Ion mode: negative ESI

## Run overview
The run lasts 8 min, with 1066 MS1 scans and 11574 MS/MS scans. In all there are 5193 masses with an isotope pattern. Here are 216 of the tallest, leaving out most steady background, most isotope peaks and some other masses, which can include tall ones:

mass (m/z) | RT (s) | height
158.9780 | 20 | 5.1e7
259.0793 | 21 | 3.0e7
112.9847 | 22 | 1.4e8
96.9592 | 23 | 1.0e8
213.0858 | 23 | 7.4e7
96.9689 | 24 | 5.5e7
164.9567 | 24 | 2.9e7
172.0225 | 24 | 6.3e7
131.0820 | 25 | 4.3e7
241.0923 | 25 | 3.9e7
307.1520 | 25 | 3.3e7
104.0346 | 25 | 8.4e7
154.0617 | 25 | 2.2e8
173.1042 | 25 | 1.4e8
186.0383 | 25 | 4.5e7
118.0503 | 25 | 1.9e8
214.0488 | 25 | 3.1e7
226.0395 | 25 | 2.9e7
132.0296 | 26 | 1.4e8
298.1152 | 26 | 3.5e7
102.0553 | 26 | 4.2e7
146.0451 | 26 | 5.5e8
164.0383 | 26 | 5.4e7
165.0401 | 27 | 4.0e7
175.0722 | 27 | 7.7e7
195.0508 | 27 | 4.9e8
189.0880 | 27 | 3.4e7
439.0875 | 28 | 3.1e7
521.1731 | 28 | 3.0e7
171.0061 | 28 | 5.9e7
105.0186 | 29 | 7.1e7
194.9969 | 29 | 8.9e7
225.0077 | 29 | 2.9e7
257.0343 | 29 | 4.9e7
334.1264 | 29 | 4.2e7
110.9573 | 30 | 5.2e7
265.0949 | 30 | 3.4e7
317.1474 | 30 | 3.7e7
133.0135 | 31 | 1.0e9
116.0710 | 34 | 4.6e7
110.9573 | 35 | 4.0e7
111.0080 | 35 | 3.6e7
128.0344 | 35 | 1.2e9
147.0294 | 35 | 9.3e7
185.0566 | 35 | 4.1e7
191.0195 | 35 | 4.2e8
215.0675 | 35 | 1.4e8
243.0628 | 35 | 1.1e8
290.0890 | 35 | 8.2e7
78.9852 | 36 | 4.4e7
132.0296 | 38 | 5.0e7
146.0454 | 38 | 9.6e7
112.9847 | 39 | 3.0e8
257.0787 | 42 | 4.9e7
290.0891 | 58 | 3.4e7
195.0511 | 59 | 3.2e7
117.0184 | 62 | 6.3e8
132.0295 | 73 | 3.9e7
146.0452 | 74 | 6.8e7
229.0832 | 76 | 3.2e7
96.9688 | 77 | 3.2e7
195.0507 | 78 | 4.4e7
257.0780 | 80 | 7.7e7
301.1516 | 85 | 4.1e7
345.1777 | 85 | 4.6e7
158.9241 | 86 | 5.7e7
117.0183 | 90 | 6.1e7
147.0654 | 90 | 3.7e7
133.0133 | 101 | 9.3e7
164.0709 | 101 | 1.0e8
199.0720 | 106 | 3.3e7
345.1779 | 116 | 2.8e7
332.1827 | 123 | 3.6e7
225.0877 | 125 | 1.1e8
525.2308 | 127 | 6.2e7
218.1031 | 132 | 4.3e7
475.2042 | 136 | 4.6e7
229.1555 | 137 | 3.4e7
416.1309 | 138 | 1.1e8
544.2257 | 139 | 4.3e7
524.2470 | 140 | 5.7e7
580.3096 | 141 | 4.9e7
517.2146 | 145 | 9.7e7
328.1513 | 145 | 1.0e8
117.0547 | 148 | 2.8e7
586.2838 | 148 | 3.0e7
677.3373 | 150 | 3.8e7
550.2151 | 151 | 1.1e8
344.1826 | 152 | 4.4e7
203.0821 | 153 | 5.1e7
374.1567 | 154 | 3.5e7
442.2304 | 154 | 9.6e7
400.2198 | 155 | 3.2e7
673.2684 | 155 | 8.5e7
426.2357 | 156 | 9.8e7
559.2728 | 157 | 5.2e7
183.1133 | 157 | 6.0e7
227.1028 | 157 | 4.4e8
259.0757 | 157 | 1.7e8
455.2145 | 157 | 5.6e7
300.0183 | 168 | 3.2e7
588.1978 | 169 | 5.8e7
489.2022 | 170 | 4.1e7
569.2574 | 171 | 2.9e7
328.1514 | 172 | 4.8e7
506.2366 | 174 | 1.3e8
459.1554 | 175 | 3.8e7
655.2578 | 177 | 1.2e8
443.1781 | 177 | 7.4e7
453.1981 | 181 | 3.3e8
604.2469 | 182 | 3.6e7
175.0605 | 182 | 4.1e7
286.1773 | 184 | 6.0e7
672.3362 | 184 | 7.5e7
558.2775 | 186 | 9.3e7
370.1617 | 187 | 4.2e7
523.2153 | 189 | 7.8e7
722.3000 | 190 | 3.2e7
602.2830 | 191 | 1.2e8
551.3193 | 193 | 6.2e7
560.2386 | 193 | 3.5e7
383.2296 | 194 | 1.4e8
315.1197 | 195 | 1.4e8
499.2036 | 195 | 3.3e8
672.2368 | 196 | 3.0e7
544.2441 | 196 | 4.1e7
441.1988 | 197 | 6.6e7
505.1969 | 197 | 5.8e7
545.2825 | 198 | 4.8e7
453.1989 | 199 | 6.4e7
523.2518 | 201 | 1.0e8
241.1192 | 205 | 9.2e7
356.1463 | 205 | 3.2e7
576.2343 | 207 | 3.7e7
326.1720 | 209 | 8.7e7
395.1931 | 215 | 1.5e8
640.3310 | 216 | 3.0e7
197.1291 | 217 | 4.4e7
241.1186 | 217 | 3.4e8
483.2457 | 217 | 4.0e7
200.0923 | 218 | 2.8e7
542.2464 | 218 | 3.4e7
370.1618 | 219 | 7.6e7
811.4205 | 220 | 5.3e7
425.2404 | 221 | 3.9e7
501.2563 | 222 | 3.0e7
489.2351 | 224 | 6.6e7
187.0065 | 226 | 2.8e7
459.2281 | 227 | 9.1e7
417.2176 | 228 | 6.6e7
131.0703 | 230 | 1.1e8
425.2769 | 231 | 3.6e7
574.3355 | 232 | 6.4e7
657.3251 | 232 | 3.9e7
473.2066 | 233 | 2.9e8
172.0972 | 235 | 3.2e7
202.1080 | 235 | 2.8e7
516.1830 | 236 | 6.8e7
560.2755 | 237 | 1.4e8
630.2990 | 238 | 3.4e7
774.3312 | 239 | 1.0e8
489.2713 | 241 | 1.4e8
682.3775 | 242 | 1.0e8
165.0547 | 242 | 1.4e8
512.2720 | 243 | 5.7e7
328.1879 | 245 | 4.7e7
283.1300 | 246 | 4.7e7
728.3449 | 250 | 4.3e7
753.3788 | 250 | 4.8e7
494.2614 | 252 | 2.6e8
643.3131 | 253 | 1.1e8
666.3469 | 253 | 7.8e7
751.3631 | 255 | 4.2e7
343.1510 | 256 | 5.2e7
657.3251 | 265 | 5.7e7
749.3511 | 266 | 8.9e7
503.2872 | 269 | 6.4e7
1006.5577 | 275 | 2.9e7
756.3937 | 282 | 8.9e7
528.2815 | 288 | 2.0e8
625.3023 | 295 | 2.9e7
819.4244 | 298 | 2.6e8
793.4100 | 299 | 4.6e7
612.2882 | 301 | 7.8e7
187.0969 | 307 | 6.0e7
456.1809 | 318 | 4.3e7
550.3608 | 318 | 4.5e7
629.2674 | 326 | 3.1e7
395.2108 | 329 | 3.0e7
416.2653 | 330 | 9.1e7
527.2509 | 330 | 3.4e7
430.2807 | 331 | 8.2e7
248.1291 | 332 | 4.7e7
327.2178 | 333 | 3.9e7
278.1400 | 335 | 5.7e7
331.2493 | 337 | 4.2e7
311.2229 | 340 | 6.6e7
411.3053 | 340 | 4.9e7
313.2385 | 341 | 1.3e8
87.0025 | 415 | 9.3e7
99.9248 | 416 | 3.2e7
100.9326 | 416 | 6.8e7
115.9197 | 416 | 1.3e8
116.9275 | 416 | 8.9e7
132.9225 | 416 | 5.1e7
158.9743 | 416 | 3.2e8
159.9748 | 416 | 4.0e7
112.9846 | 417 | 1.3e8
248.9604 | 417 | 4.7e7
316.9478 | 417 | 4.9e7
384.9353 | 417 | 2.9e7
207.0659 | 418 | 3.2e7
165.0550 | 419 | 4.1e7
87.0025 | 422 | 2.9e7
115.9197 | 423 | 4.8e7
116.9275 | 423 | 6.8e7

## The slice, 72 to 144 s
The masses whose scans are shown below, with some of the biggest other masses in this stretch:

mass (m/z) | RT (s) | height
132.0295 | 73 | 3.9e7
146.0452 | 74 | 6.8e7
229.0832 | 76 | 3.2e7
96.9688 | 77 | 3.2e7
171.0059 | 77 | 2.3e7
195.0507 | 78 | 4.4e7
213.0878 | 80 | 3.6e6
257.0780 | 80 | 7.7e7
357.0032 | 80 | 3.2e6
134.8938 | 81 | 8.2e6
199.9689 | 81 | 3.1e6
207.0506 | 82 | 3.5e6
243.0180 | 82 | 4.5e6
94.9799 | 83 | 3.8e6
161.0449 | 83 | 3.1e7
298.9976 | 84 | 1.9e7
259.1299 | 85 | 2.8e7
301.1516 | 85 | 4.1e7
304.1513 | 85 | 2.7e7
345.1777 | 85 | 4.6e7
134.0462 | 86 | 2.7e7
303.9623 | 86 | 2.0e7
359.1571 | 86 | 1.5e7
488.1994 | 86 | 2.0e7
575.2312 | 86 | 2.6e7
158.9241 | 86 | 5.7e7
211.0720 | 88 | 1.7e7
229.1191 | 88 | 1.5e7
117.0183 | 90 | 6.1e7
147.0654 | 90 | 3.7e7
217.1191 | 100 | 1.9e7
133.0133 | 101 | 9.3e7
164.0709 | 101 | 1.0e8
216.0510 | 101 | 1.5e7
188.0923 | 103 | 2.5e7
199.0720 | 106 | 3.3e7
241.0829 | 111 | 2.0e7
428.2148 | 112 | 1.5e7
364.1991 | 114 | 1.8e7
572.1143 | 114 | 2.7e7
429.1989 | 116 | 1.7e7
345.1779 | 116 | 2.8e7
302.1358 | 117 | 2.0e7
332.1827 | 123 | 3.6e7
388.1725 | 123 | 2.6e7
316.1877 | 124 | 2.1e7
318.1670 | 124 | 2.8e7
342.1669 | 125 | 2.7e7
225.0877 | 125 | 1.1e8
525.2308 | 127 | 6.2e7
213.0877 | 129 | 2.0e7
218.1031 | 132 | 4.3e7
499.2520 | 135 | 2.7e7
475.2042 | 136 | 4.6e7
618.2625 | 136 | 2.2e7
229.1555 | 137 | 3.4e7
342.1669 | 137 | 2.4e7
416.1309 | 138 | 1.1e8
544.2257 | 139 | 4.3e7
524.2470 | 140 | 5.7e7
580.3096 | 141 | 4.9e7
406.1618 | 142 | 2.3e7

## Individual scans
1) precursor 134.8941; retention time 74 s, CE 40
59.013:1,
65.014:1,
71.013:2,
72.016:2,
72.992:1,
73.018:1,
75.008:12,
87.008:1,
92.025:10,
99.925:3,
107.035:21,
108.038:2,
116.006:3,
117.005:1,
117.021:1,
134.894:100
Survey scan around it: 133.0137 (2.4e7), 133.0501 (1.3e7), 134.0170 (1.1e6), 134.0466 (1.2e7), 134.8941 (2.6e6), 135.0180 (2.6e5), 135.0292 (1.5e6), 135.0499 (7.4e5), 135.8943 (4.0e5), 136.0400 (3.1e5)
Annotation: Unknown. The spectrum may be mixed.

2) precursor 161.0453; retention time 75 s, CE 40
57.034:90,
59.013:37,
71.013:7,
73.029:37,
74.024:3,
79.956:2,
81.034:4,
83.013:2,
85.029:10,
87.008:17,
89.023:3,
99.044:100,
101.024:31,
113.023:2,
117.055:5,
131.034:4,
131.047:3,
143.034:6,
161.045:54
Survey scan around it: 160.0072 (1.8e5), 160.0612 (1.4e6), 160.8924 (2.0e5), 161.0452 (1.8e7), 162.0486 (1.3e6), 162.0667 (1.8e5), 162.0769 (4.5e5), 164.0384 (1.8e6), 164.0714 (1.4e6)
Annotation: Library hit: Meglutol; C6H10O5; [M-H]-; CC(O)(CC(=O)O)CC(=O)O. Compound class: Lipids and lipid-like molecules > Fatty Acyls.
Peak assignments:
57.034 = C3H5O-
59.013 = C2H3O2- acetate or sugar cross-ring ion
73.029 = C3H5O2- (loss of C3H4O3)
99.044 = C5H7O2- (loss of CH2O3)
101.024 = C4H5O3- from *C(C)(O)CC(=O)O
117.055 = C5H9O3- (loss of CO2)
161.045 = C6H9O5- (precursor)

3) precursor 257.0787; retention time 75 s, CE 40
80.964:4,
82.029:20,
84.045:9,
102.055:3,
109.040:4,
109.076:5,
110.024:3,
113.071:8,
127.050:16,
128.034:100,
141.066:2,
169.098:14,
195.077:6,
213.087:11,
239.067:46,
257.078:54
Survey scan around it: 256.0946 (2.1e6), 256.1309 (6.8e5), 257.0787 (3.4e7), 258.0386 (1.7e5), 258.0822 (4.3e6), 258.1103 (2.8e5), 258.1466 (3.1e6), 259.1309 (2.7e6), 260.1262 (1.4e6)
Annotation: Composition C10H13N2O6-; not identified further. Class: Carboxylic acids and derivatives.
Peak assignments:
82.029 = C4H4NO-
84.045 = C4H6NO-
109.040 = C5H5N2O-
109.076 = C6H9N2-
113.071 = C5H9N2O-
127.050 = C5H7N2O2-
128.034 = C5H6NO3-
169.098 = C8H13N2O2- (loss of C2O4)
195.077 = C9H11N2O3- (loss of CH2O3)
213.087 = C9H13N2O4- (loss of CO2)
239.067 = C10H11N2O5- (loss of H2O)
257.078 = C10H13N2O6- (precursor)

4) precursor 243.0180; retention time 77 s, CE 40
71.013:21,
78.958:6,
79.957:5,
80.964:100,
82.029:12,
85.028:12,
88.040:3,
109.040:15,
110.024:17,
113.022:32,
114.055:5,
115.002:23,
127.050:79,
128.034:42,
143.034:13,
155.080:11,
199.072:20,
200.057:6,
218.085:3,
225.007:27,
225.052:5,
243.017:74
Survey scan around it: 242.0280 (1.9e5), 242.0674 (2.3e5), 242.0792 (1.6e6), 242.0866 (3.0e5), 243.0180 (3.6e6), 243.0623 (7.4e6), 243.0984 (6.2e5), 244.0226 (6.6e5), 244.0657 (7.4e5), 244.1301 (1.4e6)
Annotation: C6H11O8S-; most likely C6H12O8S as [M-H]-. No structure assigned. The spectrum may be mixed.

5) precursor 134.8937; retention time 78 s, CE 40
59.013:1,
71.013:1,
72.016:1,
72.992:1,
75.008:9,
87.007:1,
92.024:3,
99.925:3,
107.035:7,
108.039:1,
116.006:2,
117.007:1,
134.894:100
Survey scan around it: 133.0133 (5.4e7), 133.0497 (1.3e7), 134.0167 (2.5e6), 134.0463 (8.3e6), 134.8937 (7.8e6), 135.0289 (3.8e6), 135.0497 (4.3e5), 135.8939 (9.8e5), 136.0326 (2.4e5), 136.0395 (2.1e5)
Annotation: Not annotated.

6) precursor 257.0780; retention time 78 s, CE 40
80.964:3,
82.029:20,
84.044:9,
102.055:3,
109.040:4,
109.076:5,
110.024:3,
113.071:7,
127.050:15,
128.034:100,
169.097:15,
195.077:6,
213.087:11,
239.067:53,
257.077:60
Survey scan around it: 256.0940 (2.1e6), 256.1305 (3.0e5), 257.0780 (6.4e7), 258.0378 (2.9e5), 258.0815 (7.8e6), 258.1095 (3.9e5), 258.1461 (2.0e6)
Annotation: Composition C10H13N2O6-; not identified further.
Peak assignments:
82.029 = C4H4NO-
84.044 = C4H6NO-
109.040 = C5H5N2O-
109.076 = C6H9N2-
113.071 = C5H9N2O-
127.050 = C5H7N2O2-
128.034 = C5H6NO3-
169.097 = C8H13N2O2- (loss of C2O4)
195.077 = C9H11N2O3- (loss of CH2O3)
213.087 = C9H13N2O4- (loss of CO2)
239.067 = C10H11N2O5- (loss of H2O)
257.077 = C10H13N2O6- (precursor)

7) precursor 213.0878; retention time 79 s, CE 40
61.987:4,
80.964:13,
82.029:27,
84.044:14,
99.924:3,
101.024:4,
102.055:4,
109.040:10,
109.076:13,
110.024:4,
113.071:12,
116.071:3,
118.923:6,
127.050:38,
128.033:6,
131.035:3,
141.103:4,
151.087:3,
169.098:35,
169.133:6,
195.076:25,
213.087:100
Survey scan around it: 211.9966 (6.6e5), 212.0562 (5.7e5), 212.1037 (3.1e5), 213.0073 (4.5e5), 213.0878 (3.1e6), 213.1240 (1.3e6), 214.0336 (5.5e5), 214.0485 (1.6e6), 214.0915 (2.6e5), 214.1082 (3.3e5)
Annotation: Composition C9H13N2O4-; not identified further.
Peak assignments:
82.029 = C4H4NO-
84.044 = C4H6NO-
101.024 = C4H5O3-
102.055 = C4H8NO2-
109.040 = C5H5N2O-
109.076 = C6H9N2-
110.024 = C5H4NO2-
113.071 = C5H9N2O-
116.071 = C5H10NO2- (loss of C4H3NO2)
127.050 = C5H7N2O2- (loss of C4H6O2)
128.033 = C5H6NO3- (loss of C4H7NO)
131.035 = C5H7O4- (loss of C4H6N2)
141.103 = C7H13N2O- (loss of C2O3)
151.087 = C8H11N2O- (loss of CH2O3)
169.098 = C8H13N2O2- (loss of CO2)
195.076 = C9H11N2O3- (loss of H2O)
213.087 = C9H13N2O4- (precursor)

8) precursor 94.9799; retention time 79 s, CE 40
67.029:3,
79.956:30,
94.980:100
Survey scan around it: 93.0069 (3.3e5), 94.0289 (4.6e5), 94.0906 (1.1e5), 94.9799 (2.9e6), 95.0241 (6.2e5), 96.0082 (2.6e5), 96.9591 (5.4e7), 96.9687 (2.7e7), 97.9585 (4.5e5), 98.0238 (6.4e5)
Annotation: [M-H]- of CH4O3S; a weak lead is Methanesulfonic acid, CS(=O)(=O)O or something close to it.
Candidates for CH4O3S [M-H]-, with the chance of each:
Methanesulfonic acid, CS(=O)(=O)O (0.48)
none of these (0.52)

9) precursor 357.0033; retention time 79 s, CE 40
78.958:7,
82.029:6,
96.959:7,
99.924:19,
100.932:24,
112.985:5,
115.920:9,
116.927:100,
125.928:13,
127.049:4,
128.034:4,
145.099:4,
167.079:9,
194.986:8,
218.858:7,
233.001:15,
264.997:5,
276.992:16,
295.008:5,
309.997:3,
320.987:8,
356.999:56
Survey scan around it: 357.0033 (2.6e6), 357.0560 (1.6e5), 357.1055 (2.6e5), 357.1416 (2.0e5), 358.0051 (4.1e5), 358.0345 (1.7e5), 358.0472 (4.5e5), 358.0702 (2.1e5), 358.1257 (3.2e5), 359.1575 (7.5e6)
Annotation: Likely inorganic or metal-containing ion.

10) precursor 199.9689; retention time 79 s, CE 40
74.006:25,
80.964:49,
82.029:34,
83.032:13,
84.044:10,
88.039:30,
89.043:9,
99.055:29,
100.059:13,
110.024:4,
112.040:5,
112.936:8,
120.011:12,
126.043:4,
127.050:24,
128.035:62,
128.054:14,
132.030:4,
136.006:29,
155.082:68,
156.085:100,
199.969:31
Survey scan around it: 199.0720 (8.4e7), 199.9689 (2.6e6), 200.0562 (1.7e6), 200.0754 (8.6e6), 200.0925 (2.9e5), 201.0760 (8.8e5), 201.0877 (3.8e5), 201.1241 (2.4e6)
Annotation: Composition C3H6NO5S2-; not identified further. The spectrum may be mixed.

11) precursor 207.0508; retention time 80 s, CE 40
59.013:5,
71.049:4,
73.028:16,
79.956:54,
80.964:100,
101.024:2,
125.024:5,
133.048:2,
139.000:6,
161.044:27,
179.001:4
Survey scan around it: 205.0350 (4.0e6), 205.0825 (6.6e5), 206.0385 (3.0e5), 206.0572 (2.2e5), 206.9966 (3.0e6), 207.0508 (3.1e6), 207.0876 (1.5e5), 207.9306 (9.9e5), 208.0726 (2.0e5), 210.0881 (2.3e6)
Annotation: Composition C7H11O7-; not identified further. Much of the strong signal is not assigned to this ion. The spectrum may be mixed.

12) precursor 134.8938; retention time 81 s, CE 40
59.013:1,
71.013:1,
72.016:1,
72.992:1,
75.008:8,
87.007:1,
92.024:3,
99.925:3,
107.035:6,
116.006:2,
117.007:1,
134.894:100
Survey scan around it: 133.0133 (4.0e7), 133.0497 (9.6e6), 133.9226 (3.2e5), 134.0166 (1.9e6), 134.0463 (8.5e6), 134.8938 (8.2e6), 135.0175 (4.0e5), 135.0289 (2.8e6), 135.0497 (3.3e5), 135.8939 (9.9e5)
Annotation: No annotation.

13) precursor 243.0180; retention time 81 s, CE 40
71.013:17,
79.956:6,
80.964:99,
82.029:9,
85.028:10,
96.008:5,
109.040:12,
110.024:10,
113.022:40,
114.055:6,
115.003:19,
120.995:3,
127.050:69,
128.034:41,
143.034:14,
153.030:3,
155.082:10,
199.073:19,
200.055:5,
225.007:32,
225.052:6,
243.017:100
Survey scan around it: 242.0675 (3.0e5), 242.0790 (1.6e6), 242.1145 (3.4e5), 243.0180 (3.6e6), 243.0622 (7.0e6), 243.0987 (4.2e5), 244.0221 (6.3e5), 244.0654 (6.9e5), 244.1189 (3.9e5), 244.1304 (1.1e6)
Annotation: Ion formula probably C6H11O8S-. The spectrum may be mixed.

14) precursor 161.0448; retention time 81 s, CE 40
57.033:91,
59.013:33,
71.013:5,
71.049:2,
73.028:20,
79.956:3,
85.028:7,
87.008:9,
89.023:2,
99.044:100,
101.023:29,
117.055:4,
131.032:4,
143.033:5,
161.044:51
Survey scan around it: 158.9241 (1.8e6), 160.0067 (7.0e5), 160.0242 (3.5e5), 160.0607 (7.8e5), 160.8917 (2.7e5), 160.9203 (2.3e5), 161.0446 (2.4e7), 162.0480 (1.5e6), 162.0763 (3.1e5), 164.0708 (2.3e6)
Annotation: [M-H]-, C6H10O5, CC(O)(CC(=O)O)CC(=O)O, Meglutol [level 2].
Peak assignments:
57.033 = C3H5O-
59.013 = C2H3O2- acetate or sugar cross-ring ion
73.028 = C3H5O2- (loss of C3H4O3)
99.044 = C5H7O2- (loss of CH2O3)
101.023 = C4H5O3- from *C(C)(O)CC(=O)O
117.055 = C5H9O3- (loss of CO2)
161.044 = C6H9O5- (precursor)

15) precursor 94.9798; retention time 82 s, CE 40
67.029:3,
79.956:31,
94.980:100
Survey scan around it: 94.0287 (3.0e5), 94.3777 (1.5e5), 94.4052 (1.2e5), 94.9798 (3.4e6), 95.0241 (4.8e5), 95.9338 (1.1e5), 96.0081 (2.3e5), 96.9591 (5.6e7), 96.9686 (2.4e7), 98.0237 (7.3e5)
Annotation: [M-H]- of CH4O3S; a weak lead is Methanesulfonic acid, CS(=O)(=O)O or something close to it.
Candidates for CH4O3S [M-H]-, with the chance of each:
Methanesulfonic acid, CS(=O)(=O)O (0.48)
none of these (0.52)

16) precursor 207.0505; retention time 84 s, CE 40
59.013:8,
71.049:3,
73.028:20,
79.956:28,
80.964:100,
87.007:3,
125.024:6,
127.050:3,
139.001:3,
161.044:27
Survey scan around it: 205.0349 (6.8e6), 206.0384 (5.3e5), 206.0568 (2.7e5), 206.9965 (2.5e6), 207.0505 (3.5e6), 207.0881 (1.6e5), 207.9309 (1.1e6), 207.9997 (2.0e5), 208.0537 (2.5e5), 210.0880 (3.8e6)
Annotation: Composition C7H11O7-; not identified further. Much of the strong signal is not assigned to this ion.

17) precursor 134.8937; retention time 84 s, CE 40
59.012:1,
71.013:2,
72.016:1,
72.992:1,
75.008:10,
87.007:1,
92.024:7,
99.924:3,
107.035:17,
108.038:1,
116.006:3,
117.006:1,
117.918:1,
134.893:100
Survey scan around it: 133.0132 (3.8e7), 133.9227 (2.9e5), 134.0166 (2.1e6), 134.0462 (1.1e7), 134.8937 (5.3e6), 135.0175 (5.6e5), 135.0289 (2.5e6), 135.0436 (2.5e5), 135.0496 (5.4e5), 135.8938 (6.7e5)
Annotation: Unknown.

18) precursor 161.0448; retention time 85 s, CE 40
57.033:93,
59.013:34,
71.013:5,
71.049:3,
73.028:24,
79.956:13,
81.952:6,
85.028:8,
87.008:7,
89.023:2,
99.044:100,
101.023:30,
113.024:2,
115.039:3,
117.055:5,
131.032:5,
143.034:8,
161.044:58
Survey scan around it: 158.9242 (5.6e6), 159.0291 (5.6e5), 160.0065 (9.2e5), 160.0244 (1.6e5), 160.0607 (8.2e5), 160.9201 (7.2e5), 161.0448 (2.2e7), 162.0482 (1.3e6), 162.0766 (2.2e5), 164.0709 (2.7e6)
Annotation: Putatively Meglutol (C6H10O5, [M-H]-): CC(O)(CC(=O)O)CC(=O)O.
Peak assignments:
57.033 = C3H5O-
59.013 = C2H3O2- acetate or sugar cross-ring ion
73.028 = C3H5O2- (loss of C3H4O3)
99.044 = C5H7O2- (loss of CH2O3)
101.023 = C4H5O3- from *C(C)(O)CC(=O)O
117.055 = C5H9O3- (loss of CO2)
161.044 = C6H9O5- (precursor)

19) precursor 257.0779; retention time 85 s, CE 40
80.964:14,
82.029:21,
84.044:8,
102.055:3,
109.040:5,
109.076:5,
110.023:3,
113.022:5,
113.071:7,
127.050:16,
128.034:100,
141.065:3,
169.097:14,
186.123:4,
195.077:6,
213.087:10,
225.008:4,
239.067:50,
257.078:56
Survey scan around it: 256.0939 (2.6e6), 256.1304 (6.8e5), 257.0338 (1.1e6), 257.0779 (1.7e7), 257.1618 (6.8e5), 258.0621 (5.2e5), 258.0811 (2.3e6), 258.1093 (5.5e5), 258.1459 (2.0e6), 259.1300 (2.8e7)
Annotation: Composition C10H13N2O6-; not identified further. Class: Carboxylic acids and derivatives.
Peak assignments:
82.029 = C4H4NO-
84.044 = C4H6NO-
109.040 = C5H5N2O-
109.076 = C6H9N2-
113.022 = C5H5O3-
113.071 = C5H9N2O-
127.050 = C5H7N2O2-
128.034 = C5H6NO3-
169.097 = C8H13N2O2- (loss of C2O4)
195.077 = C9H11N2O3- (loss of CH2O3)
213.087 = C9H13N2O4- (loss of CO2)
239.067 = C10H11N2O5- (loss of H2O)
257.078 = C10H13N2O6- (precursor)

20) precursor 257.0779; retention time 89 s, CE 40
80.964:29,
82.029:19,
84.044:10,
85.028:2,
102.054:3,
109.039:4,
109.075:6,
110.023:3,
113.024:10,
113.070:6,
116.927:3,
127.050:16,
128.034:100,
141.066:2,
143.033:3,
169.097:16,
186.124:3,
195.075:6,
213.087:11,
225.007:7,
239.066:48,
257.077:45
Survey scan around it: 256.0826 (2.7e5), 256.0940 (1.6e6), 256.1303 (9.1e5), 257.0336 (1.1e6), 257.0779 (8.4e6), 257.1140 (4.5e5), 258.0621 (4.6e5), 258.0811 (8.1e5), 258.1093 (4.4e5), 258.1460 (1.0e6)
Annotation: Composition C10H13N2O6-; not identified further. Class: Carboxylic acids and derivatives.
Peak assignments:
82.029 = C4H4NO-
84.044 = C4H6NO-
109.075 = C6H9N2-
113.024 = C5H5O3-
113.070 = C5H9N2O-
127.050 = C5H7N2O2-
128.034 = C5H6NO3-
169.097 = C8H13N2O2- (loss of C2O4)
195.075 = C9H11N2O3- (loss of CH2O3)
213.087 = C9H13N2O4- (loss of CO2)
239.066 = C10H11N2O5- (loss of H2O)
257.077 = C10H13N2O6- (precursor)

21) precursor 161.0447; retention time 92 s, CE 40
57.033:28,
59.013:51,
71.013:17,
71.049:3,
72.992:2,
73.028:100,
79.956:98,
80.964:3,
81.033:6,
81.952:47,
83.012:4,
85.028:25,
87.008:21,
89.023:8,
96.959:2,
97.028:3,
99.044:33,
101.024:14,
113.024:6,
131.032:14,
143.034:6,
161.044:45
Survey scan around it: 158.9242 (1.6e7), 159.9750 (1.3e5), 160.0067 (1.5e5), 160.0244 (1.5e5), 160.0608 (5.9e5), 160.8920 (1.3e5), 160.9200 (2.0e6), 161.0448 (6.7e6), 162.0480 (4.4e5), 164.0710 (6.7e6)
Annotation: Composition C6H9O5-; not identified further.
Peak assignments:
57.033 = C3H5O-
59.013 = C2H3O2-
71.013 = C3H3O2- (loss of C3H6O3)
73.028 = C3H5O2- (loss of C3H4O3)
81.033 = C5H5O- (loss of CH4O4)
85.028 = C4H5O2- (loss of C2H4O3)
87.008 = C3H3O3- (loss of C3H6O2)
89.023 = C3H5O3- (loss of C3H4O2)
99.044 = C5H7O2- (loss of CH2O3)
101.024 = C4H5O3- (loss of C2H4O2)
113.024 = C5H5O3- (loss of CH4O2)
143.034 = C6H7O4- (loss of H2O)
161.044 = C6H9O5- (precursor)

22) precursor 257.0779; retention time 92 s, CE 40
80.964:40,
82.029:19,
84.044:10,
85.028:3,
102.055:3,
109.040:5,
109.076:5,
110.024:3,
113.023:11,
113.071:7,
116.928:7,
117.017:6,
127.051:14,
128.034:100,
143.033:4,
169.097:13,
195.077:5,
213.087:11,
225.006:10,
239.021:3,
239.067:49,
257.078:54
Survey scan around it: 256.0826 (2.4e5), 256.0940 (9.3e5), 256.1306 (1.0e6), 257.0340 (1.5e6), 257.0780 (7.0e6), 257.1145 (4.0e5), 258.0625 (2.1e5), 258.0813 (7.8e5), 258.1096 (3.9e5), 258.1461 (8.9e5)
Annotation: Composition C10H13N2O6-; not identified further.
Peak assignments:
82.029 = C4H4NO-
84.044 = C4H6NO-
109.040 = C5H5N2O-
109.076 = C6H9N2-
113.023 = C5H5O3-
113.071 = C5H9N2O-
127.051 = C5H7N2O2-
128.034 = C5H6NO3-
143.033 = C6H7O4-
169.097 = C8H13N2O2- (loss of C2O4)
195.077 = C9H11N2O3- (loss of CH2O3)
213.087 = C9H13N2O4- (loss of CO2)
239.067 = C10H11N2O5- (loss of H2O)
257.078 = C10H13N2O6- (precursor)

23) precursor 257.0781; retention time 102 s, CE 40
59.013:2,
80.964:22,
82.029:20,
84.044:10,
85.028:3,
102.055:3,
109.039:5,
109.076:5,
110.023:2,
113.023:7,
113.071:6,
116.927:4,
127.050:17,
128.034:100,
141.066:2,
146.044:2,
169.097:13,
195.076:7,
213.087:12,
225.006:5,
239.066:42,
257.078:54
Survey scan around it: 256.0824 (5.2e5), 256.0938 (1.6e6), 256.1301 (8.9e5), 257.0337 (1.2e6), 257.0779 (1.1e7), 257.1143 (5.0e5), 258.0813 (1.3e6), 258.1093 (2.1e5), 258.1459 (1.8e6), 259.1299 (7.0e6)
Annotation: Composition C10H13N2O6-; not identified further.
Peak assignments:
82.029 = C4H4NO-
84.044 = C4H6NO-
109.039 = C5H5N2O-
109.076 = C6H9N2-
113.023 = C5H5O3-
113.071 = C5H9N2O-
127.050 = C5H7N2O2-
128.034 = C5H6NO3-
169.097 = C8H13N2O2- (loss of C2O4)
195.076 = C9H11N2O3- (loss of CH2O3)
213.087 = C9H13N2O4- (loss of CO2)
239.066 = C10H11N2O5- (loss of H2O)
257.078 = C10H13N2O6- (precursor)

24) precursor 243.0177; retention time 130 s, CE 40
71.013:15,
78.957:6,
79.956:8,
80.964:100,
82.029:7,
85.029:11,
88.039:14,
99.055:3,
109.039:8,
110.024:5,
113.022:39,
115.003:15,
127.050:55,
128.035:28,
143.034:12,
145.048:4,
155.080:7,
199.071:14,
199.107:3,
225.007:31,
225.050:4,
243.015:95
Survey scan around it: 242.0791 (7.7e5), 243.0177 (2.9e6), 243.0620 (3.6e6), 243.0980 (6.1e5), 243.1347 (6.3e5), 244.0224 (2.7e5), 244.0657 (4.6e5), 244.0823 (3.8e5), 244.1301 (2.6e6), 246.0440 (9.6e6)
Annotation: C6H11O8S-; most likely C6H12O8S as [M-H]-. No structure assigned. The spectrum may be mixed.
Peak assignments:
71.013 = C3H3O2-
80.964 = HO3S-
85.029 = C4H5O2-
113.022 = C5H5O3-
115.003 = C4H3O4-
143.034 = C6H7O4-
225.007 = C6H9O7S- (loss of H2O)
243.015 = C6H11O8S- (precursor)

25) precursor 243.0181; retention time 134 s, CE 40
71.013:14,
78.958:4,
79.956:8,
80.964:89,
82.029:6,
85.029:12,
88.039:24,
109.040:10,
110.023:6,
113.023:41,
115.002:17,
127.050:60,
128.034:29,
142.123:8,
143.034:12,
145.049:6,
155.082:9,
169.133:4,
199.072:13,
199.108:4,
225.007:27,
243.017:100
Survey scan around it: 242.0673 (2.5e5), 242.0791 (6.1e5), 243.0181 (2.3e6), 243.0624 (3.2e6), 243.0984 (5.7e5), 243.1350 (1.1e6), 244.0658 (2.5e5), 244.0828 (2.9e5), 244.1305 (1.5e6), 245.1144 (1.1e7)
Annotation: Ion formula probably C6H11O8S-. The spectrum may be mixed.
Peak assignments:
71.013 = C3H3O2-
80.964 = HO3S-
85.029 = C4H5O2-
113.023 = C5H5O3-
115.002 = C4H3O4-
143.034 = C6H7O4-
145.049 = C6H9O4- (loss of H2O4S)
225.007 = C6H9O7S- (loss of H2O)
243.017 = C6H11O8S- (precursor)

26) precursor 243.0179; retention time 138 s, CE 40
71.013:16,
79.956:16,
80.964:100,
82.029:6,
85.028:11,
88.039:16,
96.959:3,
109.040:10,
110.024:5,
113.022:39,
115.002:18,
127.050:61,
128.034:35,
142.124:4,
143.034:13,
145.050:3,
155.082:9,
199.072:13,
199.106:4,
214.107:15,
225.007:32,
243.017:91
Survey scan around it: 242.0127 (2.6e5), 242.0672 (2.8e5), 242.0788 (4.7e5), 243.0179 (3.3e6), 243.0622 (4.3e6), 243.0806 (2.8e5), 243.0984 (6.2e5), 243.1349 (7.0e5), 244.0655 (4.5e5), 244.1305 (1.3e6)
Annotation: C6H11O8S-; most likely C6H12O8S as [M-H]-. No structure assigned. The spectrum may be mixed.
Peak assignments:
71.013 = C3H3O2-
80.964 = HO3S-
85.028 = C4H5O2-
113.022 = C5H5O3-
115.002 = C4H3O4-
143.034 = C6H7O4-
225.007 = C6H9O7S- (loss of H2O)
243.017 = C6H11O8S- (precursor)

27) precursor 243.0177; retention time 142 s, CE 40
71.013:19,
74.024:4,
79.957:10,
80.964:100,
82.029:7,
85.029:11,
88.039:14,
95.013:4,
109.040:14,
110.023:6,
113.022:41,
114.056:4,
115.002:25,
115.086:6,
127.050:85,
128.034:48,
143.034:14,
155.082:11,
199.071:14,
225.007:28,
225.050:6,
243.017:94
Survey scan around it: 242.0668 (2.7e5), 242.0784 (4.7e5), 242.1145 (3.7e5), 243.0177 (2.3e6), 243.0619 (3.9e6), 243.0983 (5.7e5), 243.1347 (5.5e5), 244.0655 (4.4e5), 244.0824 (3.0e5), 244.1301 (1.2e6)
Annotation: Ion formula probably C6H11O8S-. The spectrum may be mixed.
Peak assignments:
71.013 = C3H3O2-
80.964 = HO3S-
85.029 = C4H5O2-
95.013 = C5H3O2-
113.022 = C5H5O3-
115.002 = C4H3O4-
143.034 = C6H7O4-
225.007 = C6H9O7S- (loss of H2O)
243.017 = C6H11O8S- (precursor)

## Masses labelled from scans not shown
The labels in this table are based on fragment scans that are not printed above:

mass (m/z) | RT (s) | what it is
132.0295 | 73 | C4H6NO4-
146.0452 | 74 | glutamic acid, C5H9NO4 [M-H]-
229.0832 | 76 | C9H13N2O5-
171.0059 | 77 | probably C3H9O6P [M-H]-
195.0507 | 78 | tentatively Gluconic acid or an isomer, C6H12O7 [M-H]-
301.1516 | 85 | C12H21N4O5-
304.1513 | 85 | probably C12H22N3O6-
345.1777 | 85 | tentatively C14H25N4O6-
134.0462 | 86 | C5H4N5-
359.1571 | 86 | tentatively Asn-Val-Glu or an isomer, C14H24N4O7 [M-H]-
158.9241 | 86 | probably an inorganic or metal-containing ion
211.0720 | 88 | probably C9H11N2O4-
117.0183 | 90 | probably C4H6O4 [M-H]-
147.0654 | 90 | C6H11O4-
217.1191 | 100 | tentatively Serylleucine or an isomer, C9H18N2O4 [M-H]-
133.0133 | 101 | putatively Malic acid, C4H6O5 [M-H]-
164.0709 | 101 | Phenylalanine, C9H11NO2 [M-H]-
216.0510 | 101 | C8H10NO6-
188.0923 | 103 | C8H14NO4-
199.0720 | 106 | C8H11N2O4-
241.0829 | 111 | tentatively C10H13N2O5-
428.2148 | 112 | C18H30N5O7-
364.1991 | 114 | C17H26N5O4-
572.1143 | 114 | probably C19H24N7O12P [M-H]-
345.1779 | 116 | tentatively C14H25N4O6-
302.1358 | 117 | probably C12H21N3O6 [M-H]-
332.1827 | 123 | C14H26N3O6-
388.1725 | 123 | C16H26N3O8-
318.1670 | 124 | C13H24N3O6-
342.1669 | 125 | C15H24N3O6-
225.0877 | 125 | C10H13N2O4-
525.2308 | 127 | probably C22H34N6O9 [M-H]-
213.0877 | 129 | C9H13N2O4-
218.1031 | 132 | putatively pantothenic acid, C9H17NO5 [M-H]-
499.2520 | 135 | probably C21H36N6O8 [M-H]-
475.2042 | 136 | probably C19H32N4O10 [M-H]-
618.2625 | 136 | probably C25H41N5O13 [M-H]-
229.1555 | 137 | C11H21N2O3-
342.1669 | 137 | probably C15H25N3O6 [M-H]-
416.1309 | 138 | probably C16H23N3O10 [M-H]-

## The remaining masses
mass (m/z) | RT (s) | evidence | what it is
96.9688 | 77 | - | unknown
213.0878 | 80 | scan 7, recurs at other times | C9H13N2O4- (perhaps background, or a peak's tail)
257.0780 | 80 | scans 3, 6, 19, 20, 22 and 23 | C10H13N2O6-
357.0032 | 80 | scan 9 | probably an inorganic or metal-containing ion
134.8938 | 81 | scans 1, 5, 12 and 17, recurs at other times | unknown (perhaps background, or a peak's tail)
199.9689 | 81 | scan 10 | probably C3H6NO5S2- (the spectrum may be mixed)
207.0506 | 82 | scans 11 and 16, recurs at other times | probably C7H11O7- (the spectrum may be mixed) (perhaps background, or a peak's tail)
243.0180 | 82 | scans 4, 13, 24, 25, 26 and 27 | probably C6H12O8S [M-H]- (the spectrum may be mixed)
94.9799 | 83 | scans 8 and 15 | tentatively Methanesulfonic acid or an isomer, CH4O3S [M-H]-, usually a lab contaminant
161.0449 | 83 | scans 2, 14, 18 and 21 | putatively Meglutol, C6H10O5 [M-H]-
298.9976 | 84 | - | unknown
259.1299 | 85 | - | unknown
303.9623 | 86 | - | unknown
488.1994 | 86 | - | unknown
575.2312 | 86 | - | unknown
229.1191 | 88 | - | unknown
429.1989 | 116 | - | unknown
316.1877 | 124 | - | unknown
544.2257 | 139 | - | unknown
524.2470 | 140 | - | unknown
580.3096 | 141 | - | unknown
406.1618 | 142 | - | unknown